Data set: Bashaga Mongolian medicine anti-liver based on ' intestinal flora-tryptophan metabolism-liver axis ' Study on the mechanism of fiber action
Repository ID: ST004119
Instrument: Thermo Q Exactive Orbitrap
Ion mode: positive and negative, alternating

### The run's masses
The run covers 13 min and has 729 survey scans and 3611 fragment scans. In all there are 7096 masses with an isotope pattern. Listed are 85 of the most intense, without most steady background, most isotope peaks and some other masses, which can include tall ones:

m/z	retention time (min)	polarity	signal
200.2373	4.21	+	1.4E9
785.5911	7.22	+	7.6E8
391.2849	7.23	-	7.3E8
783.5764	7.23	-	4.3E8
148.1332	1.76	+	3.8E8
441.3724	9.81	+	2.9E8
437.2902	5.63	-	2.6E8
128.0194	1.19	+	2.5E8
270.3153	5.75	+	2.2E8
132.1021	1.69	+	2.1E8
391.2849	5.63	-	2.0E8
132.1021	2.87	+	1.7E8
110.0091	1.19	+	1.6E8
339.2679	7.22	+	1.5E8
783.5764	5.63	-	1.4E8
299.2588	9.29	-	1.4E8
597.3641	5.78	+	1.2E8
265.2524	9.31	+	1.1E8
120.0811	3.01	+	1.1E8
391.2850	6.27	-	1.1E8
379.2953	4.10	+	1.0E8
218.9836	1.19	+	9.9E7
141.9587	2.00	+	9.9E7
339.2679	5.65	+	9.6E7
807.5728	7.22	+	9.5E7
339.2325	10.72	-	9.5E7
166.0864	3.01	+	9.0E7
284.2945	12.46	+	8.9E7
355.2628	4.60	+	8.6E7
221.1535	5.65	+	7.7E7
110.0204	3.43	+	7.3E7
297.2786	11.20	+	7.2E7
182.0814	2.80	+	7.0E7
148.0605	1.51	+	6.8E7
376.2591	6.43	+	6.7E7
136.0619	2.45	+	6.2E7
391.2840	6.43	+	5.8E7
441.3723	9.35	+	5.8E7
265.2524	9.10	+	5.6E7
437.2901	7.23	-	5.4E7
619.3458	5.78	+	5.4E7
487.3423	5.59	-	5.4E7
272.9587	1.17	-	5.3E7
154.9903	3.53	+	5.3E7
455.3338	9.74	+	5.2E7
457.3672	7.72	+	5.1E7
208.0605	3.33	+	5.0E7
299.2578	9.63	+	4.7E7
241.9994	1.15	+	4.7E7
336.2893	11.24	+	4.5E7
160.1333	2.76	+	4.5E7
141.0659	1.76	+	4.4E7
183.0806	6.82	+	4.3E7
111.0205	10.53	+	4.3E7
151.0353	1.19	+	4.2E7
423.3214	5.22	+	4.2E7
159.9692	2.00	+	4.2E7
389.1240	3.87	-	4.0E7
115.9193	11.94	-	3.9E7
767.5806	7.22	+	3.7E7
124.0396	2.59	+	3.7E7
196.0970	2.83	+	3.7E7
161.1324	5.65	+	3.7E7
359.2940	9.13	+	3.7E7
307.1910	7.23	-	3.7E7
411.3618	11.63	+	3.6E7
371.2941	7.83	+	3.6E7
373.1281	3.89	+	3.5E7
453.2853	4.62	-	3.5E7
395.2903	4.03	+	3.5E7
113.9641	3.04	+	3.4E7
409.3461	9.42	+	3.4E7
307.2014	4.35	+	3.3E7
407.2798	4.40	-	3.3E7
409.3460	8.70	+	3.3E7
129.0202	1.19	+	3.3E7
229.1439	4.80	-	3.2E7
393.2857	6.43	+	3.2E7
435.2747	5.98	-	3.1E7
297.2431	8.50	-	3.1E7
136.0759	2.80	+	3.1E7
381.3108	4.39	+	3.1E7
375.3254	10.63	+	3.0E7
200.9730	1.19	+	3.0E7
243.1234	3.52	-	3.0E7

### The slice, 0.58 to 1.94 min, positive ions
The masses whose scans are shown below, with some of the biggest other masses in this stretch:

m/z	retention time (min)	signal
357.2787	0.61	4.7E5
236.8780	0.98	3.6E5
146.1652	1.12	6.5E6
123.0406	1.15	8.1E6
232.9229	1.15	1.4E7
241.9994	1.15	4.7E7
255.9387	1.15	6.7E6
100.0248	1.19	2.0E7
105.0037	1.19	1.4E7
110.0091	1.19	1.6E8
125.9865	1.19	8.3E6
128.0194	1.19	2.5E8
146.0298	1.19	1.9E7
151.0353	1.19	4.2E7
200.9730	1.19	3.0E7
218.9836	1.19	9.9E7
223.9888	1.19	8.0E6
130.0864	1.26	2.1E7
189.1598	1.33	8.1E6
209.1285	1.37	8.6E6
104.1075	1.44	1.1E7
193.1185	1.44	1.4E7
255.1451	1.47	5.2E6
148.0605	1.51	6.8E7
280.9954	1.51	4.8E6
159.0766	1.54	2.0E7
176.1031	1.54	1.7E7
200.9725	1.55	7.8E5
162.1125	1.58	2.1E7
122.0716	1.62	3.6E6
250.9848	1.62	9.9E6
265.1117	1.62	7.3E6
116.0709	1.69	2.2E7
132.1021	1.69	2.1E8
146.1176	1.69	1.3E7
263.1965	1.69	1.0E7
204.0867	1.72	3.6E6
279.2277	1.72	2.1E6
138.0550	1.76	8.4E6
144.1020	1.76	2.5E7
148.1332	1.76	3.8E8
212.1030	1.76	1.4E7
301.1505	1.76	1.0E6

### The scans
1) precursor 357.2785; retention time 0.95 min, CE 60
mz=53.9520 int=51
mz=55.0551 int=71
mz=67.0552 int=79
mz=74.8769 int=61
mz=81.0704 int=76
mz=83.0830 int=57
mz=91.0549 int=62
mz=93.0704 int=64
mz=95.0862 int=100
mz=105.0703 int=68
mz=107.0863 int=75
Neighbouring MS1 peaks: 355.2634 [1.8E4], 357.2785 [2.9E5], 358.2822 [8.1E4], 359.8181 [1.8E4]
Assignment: Composition C24H37O2+; not identified further. Confidence 0.99.
Annotated peaks: 107.0863 C8H11+; 105.0703 C8H9+; 95.0862 C7H11+; 93.0704 C7H9+; 91.0549 C7H7+; 81.0704 C6H9+; 67.0552 C5H7+; 55.0551 C4H7+
Chance of each structure for C24H36O2 [M+H]+: 5beta-Chola-7,9(11)-dien-24-oic Acid, CC(CCC(=O)O)C1CCC2C3=CCC4CCCCC4(C)C3=CCC21C (0.18); other (0.82)

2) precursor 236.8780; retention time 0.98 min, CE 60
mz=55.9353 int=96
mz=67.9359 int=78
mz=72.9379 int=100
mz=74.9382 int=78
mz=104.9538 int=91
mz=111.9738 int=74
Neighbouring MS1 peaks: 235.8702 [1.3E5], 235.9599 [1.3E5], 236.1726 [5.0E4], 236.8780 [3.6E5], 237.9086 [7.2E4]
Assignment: Likely inorganic or metal-containing ion. Confidence 0.65.

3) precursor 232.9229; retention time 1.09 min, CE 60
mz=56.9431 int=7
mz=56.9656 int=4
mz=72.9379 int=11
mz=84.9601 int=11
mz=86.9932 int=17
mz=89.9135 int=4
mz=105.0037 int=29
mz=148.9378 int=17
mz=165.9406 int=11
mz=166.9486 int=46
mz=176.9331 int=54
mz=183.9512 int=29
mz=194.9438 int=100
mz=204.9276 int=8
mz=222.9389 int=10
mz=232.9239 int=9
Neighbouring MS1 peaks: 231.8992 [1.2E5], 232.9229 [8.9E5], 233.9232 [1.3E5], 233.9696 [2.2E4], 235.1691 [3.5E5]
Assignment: Likely inorganic or metal-containing ion. Confidence 0.80.

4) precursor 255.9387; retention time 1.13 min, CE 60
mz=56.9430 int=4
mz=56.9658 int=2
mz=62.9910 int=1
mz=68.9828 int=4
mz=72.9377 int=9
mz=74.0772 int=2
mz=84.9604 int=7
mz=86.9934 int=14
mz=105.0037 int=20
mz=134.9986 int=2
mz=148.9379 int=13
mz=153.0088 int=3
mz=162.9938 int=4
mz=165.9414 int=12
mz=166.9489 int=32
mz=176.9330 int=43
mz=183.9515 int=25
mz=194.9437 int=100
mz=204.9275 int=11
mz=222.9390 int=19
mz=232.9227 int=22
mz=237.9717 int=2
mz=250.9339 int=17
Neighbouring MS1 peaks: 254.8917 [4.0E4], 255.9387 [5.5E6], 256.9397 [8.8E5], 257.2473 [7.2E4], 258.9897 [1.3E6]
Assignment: Likely inorganic or metal-containing ion. Confidence 0.80.

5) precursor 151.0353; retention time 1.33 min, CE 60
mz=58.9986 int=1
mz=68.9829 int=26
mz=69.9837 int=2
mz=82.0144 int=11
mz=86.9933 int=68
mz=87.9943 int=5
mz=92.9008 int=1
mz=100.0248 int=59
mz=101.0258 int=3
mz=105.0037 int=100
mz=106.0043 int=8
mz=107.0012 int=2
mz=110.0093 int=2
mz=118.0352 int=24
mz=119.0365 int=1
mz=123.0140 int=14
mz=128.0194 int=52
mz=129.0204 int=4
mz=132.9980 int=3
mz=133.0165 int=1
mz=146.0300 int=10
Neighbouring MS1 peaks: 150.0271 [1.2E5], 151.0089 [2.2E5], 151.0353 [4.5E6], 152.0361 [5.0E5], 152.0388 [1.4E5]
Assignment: Reads as magnesium adduct ion (MgC5H7N2O2+). Confidence 0.79.

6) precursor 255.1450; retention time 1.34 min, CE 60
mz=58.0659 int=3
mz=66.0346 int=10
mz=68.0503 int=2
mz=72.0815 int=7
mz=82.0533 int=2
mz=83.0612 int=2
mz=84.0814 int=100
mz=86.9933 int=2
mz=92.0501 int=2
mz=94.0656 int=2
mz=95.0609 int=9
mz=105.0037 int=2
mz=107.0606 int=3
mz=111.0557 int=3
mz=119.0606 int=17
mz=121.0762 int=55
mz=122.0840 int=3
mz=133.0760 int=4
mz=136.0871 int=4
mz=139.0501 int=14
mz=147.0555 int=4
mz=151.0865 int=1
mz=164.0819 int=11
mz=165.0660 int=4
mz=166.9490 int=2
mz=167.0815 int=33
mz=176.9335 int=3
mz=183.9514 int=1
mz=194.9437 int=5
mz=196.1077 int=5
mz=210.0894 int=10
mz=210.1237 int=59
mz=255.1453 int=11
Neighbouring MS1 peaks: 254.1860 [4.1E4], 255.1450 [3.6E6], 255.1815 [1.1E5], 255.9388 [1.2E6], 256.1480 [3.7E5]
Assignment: Composition C11H19N4O3+; not identified further. Confidence 0.91. Class: Carboxylic acids and derivatives.
Annotated peaks: 255.1453 precursor; 210.1237 C10H16N3O2+ loss of CH3NO; 167.0815 C8H11N2O2+ loss of C3H8N2O; 165.0660 C8H9N2O2+ loss of C3H10N2O; 164.0819 C8H10N3O+ loss of C3H9NO2; 139.0501 C6H7N2O2+ loss of C5H12N2O; 121.0762 C7H9N2+ loss of C4H10N2O3; 119.0606 C7H7N2+ loss of C4H12N2O3; 95.0609 C5H7N2+ loss of C6H12N2O3; 84.0814 C5H10N+ loss of C6H9N3O3; 72.0815 C4H10N+ loss of C7H9N3O3; 66.0346 C4H4N+ loss of C7H15N3O3

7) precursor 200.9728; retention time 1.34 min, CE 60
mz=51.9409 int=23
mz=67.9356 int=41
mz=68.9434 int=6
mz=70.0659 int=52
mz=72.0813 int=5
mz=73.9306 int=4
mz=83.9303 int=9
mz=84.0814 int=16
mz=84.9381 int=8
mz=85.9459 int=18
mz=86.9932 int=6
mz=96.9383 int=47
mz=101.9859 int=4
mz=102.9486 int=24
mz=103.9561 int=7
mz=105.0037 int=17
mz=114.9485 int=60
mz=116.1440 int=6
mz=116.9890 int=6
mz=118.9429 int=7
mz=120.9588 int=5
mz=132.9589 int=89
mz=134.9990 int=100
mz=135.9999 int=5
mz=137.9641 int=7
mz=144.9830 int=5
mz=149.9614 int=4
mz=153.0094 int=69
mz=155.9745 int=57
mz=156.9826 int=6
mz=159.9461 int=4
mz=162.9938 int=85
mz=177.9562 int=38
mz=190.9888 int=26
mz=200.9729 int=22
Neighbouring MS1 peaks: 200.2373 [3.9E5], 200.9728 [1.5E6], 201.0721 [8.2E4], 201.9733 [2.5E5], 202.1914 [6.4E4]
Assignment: Likely inorganic or metal-containing ion. A better scan would help confirm this. Confidence 0.78.

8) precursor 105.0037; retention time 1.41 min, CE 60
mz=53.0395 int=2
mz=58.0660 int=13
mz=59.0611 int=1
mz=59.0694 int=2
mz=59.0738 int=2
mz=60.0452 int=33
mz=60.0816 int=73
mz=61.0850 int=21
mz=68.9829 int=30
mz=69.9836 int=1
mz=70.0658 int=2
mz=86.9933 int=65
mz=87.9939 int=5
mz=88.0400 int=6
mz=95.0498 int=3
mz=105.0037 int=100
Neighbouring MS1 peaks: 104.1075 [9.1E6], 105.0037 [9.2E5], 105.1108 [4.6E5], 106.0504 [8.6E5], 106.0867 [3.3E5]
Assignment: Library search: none. Formula: undetermined. Neutral losses: H2O to 86.9933, 2 H2O to 68.9829.

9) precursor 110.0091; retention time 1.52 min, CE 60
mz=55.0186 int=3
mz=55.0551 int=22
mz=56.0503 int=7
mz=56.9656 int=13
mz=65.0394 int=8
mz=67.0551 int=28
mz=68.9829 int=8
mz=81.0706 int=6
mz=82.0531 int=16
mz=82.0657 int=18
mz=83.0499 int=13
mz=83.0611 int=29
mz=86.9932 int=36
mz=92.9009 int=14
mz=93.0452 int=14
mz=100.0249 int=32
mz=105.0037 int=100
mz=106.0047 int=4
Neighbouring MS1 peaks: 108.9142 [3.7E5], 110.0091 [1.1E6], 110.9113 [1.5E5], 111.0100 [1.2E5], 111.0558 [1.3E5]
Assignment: Reads as magnesium adduct ion (MgC3H4NO2+). Confidence 0.96.

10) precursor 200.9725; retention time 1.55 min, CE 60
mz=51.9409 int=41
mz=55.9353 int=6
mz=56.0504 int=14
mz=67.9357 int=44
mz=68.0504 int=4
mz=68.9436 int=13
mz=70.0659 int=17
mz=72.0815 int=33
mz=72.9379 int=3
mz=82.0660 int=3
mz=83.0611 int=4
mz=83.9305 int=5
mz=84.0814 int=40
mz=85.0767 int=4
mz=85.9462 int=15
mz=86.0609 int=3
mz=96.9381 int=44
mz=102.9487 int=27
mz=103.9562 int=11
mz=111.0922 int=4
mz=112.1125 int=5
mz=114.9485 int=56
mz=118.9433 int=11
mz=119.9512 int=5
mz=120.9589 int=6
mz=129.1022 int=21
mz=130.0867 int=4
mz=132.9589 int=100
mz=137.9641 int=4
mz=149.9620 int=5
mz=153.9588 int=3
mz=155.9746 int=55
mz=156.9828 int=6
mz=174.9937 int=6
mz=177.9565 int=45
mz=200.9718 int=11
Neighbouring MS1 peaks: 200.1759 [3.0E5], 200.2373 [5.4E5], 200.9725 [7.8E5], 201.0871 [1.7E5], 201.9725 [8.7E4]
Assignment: Likely inorganic or metal-containing ion. Confidence 0.80. The spectrum may be mixed.

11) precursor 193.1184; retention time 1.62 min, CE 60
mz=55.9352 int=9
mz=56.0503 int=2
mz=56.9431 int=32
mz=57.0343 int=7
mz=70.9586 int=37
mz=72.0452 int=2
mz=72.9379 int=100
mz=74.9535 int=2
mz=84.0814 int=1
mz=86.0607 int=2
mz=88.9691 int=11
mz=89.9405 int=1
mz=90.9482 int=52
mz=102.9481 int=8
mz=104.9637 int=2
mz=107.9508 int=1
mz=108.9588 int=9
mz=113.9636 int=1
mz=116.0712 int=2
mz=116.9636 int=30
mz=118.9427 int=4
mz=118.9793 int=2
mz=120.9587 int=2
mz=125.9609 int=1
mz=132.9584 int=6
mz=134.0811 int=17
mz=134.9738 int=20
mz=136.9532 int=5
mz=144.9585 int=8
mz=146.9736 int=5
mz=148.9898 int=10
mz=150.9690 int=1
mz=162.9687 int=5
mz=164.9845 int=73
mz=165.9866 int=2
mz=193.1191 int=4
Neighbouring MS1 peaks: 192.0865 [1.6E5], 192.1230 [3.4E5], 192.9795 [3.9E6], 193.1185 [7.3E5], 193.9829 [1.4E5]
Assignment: Tentative composition C7H17N2O4+. Another ion of the same compound would help confirm this. Some main peaks are unassigned, so the spectrum may be mixed. The spectrum may be mixed.

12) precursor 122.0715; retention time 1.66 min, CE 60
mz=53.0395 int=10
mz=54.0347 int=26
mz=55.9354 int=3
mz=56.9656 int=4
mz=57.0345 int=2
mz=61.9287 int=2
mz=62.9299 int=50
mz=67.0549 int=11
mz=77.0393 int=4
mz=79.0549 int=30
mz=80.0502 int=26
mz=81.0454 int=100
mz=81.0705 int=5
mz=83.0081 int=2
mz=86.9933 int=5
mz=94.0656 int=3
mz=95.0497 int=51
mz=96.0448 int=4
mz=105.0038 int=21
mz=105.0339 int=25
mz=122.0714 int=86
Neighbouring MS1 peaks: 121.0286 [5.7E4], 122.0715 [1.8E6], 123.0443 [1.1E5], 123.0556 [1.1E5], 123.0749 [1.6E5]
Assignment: Tentative composition C6H8N3+. This spectrum alone may not be enough to confirm it.

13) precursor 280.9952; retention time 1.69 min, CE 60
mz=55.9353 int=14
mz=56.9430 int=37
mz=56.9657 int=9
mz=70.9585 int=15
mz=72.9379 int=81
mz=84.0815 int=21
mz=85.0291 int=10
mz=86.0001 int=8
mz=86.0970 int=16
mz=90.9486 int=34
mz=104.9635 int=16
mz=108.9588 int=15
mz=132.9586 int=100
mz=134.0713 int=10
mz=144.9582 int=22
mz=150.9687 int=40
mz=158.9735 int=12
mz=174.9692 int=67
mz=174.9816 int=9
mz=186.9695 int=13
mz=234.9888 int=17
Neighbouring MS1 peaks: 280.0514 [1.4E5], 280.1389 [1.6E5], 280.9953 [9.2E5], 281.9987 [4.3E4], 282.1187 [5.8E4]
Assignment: Likely inorganic or metal-containing ion. Confidence 0.80.

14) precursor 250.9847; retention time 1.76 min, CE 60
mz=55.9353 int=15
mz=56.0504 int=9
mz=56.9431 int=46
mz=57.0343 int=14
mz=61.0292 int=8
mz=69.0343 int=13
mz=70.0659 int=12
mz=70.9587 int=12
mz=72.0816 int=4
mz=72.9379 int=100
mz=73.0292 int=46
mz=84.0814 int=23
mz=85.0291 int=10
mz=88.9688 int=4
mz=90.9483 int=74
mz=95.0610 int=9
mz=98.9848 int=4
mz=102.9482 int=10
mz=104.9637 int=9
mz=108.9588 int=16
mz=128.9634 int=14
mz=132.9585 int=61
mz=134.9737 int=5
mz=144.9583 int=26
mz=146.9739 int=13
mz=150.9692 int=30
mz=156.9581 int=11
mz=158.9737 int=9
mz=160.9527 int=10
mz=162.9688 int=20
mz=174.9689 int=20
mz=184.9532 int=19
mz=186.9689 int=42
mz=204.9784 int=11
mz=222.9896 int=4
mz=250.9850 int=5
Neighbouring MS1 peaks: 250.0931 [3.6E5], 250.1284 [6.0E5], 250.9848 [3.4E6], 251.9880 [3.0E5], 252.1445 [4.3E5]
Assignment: Likely inorganic or metal-containing ion. Confidence 0.80.

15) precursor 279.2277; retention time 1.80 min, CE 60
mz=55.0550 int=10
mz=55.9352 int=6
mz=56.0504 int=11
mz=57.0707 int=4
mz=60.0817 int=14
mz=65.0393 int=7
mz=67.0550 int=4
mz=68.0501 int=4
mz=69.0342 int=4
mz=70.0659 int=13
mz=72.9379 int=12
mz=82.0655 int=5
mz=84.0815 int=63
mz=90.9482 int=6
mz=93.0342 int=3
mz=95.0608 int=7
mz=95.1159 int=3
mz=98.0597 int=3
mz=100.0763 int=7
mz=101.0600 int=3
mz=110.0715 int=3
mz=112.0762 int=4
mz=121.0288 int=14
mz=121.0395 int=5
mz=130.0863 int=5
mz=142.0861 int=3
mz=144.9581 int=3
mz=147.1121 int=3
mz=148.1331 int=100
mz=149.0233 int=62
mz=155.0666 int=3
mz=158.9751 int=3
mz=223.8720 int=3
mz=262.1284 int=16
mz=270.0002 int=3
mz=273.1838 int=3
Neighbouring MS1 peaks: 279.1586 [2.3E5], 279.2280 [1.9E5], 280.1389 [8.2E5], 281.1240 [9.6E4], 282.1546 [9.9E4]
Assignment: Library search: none. Formula: undetermined. Fragments with one fitting formula: 70.0659 C4H8N+. The spectrum may be mixed.

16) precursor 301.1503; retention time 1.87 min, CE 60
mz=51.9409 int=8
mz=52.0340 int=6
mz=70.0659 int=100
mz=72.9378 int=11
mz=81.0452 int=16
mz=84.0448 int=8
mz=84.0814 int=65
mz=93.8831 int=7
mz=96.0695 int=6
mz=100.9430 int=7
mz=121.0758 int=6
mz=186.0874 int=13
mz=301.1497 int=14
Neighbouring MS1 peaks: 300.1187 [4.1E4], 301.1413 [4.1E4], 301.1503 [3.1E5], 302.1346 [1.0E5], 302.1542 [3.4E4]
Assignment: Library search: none. Formula: undetermined. Fragments with one fitting formula: 84.0814 C5H10N+, 84.0448 C4H6NO+, 81.0452 C4H5N2+. Often a marker: 84.0814 (lysine or pipecolate immonium); isomers are possible.

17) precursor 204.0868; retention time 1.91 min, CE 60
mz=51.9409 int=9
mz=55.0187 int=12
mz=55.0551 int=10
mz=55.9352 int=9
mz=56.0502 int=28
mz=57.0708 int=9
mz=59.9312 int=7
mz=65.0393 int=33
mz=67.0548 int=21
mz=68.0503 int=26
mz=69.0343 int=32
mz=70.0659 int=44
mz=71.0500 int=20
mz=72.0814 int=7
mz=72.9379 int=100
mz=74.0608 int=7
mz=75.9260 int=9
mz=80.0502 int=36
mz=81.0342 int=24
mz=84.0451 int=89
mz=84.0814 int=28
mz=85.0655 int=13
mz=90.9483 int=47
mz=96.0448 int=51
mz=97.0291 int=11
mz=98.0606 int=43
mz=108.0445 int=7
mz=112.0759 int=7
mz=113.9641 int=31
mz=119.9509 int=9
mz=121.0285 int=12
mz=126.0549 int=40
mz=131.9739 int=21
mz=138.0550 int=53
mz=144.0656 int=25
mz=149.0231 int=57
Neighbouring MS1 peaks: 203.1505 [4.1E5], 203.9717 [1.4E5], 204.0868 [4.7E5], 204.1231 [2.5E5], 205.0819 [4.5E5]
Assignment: Composition C8H14NO5+; not identified further. Confidence 1.00. The spectrum may be mixed.
Annotated peaks: 144.0656 C6H10NO3+ loss of C2H4O2; 138.0550 C7H8NO2+; 126.0549 C6H8NO2+ loss of C2H6O3; 121.0285 C7H5O2+; 112.0759 C6H10NO+ loss of C2H4O4; 108.0445 C6H6NO+; 98.0606 C5H8NO+ loss of C3H6O4; 97.0291 C5H5O2+ loss of C3H9NO3; 96.0448 C5H6NO+ loss of C3H8O4; 85.0655 C5H9O+ loss of C3H5NO4; 84.0814 C5H10N+ loss of C3H4O5; 84.0451 C4H6NO+ loss of C4H8O4; 81.0342 C5H5O+ loss of C3H9NO4; 80.0502 C5H6N+ loss of C3H8O5; 74.0608 C3H8NO+ loss of C5H6O4; 72.0814 C4H10N+ loss of C4H4O5; 71.0500 C4H7O+ loss of C4H7NO4; 70.0659 C4H8N+ loss of C4H6O5; 69.0343 C4H5O+ loss of C4H9NO4; 68.0503 C4H6N+ loss of C4H8O5; 67.0548 C5H7+ loss of C3H7NO5; 65.0393 C5H5+ loss of C3H9NO5; 57.0708 C4H9+ loss of C4H5NO5; 56.0502 C3H6N+ loss of C5H8O5; 55.0551 C4H7+ loss of C4H7NO5; 55.0187 C3H3O+ loss of C5H11NO4

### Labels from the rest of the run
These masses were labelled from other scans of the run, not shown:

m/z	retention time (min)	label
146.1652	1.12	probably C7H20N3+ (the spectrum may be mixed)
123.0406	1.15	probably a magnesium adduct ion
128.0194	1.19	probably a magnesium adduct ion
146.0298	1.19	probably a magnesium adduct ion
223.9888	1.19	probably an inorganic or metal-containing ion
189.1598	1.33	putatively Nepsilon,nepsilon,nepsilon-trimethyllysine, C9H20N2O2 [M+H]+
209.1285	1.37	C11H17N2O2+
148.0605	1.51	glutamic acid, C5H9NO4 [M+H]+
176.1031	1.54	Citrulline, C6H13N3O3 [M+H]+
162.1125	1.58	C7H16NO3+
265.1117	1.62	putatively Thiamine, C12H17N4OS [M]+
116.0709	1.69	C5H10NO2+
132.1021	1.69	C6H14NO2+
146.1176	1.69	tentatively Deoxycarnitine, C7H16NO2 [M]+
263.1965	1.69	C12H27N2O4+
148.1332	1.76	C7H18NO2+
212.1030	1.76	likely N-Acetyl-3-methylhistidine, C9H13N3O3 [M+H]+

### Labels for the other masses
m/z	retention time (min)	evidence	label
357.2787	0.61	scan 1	C24H37O2+
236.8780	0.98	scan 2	probably an inorganic or metal-containing ion
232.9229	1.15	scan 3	probably an inorganic or metal-containing ion
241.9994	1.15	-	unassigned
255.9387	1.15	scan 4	probably an inorganic or metal-containing ion
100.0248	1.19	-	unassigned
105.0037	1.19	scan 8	unassigned
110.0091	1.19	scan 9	probably a magnesium adduct ion
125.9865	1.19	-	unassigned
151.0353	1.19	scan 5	probably a magnesium adduct ion
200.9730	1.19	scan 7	probably an inorganic or metal-containing ion
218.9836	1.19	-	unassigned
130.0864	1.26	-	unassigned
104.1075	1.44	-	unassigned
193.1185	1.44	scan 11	tentatively C7H17N2O4+ (the spectrum may be mixed)
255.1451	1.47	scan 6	C11H19N4O3+
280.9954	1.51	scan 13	probably an inorganic or metal-containing ion
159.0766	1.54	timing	probably [M+H-NH3]+ of the molecule that gives 176.1031 (Citrulline)
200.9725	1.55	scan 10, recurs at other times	probably an inorganic or metal-containing ion (perhaps background, or a peak's tail)
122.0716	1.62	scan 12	tentatively C6H8N3+
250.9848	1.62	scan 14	probably an inorganic or metal-containing ion
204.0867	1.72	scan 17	C8H14NO5+ (the spectrum may be mixed)
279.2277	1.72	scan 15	unassigned
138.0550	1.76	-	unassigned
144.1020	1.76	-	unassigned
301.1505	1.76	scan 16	unassigned

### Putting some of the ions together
- At 1.54 min, 2 masses probably come from one molecule, Citrulline (C6H13N3O3): 176.1031 [M+H]+ and 159.0766 [M+H-NH3]+.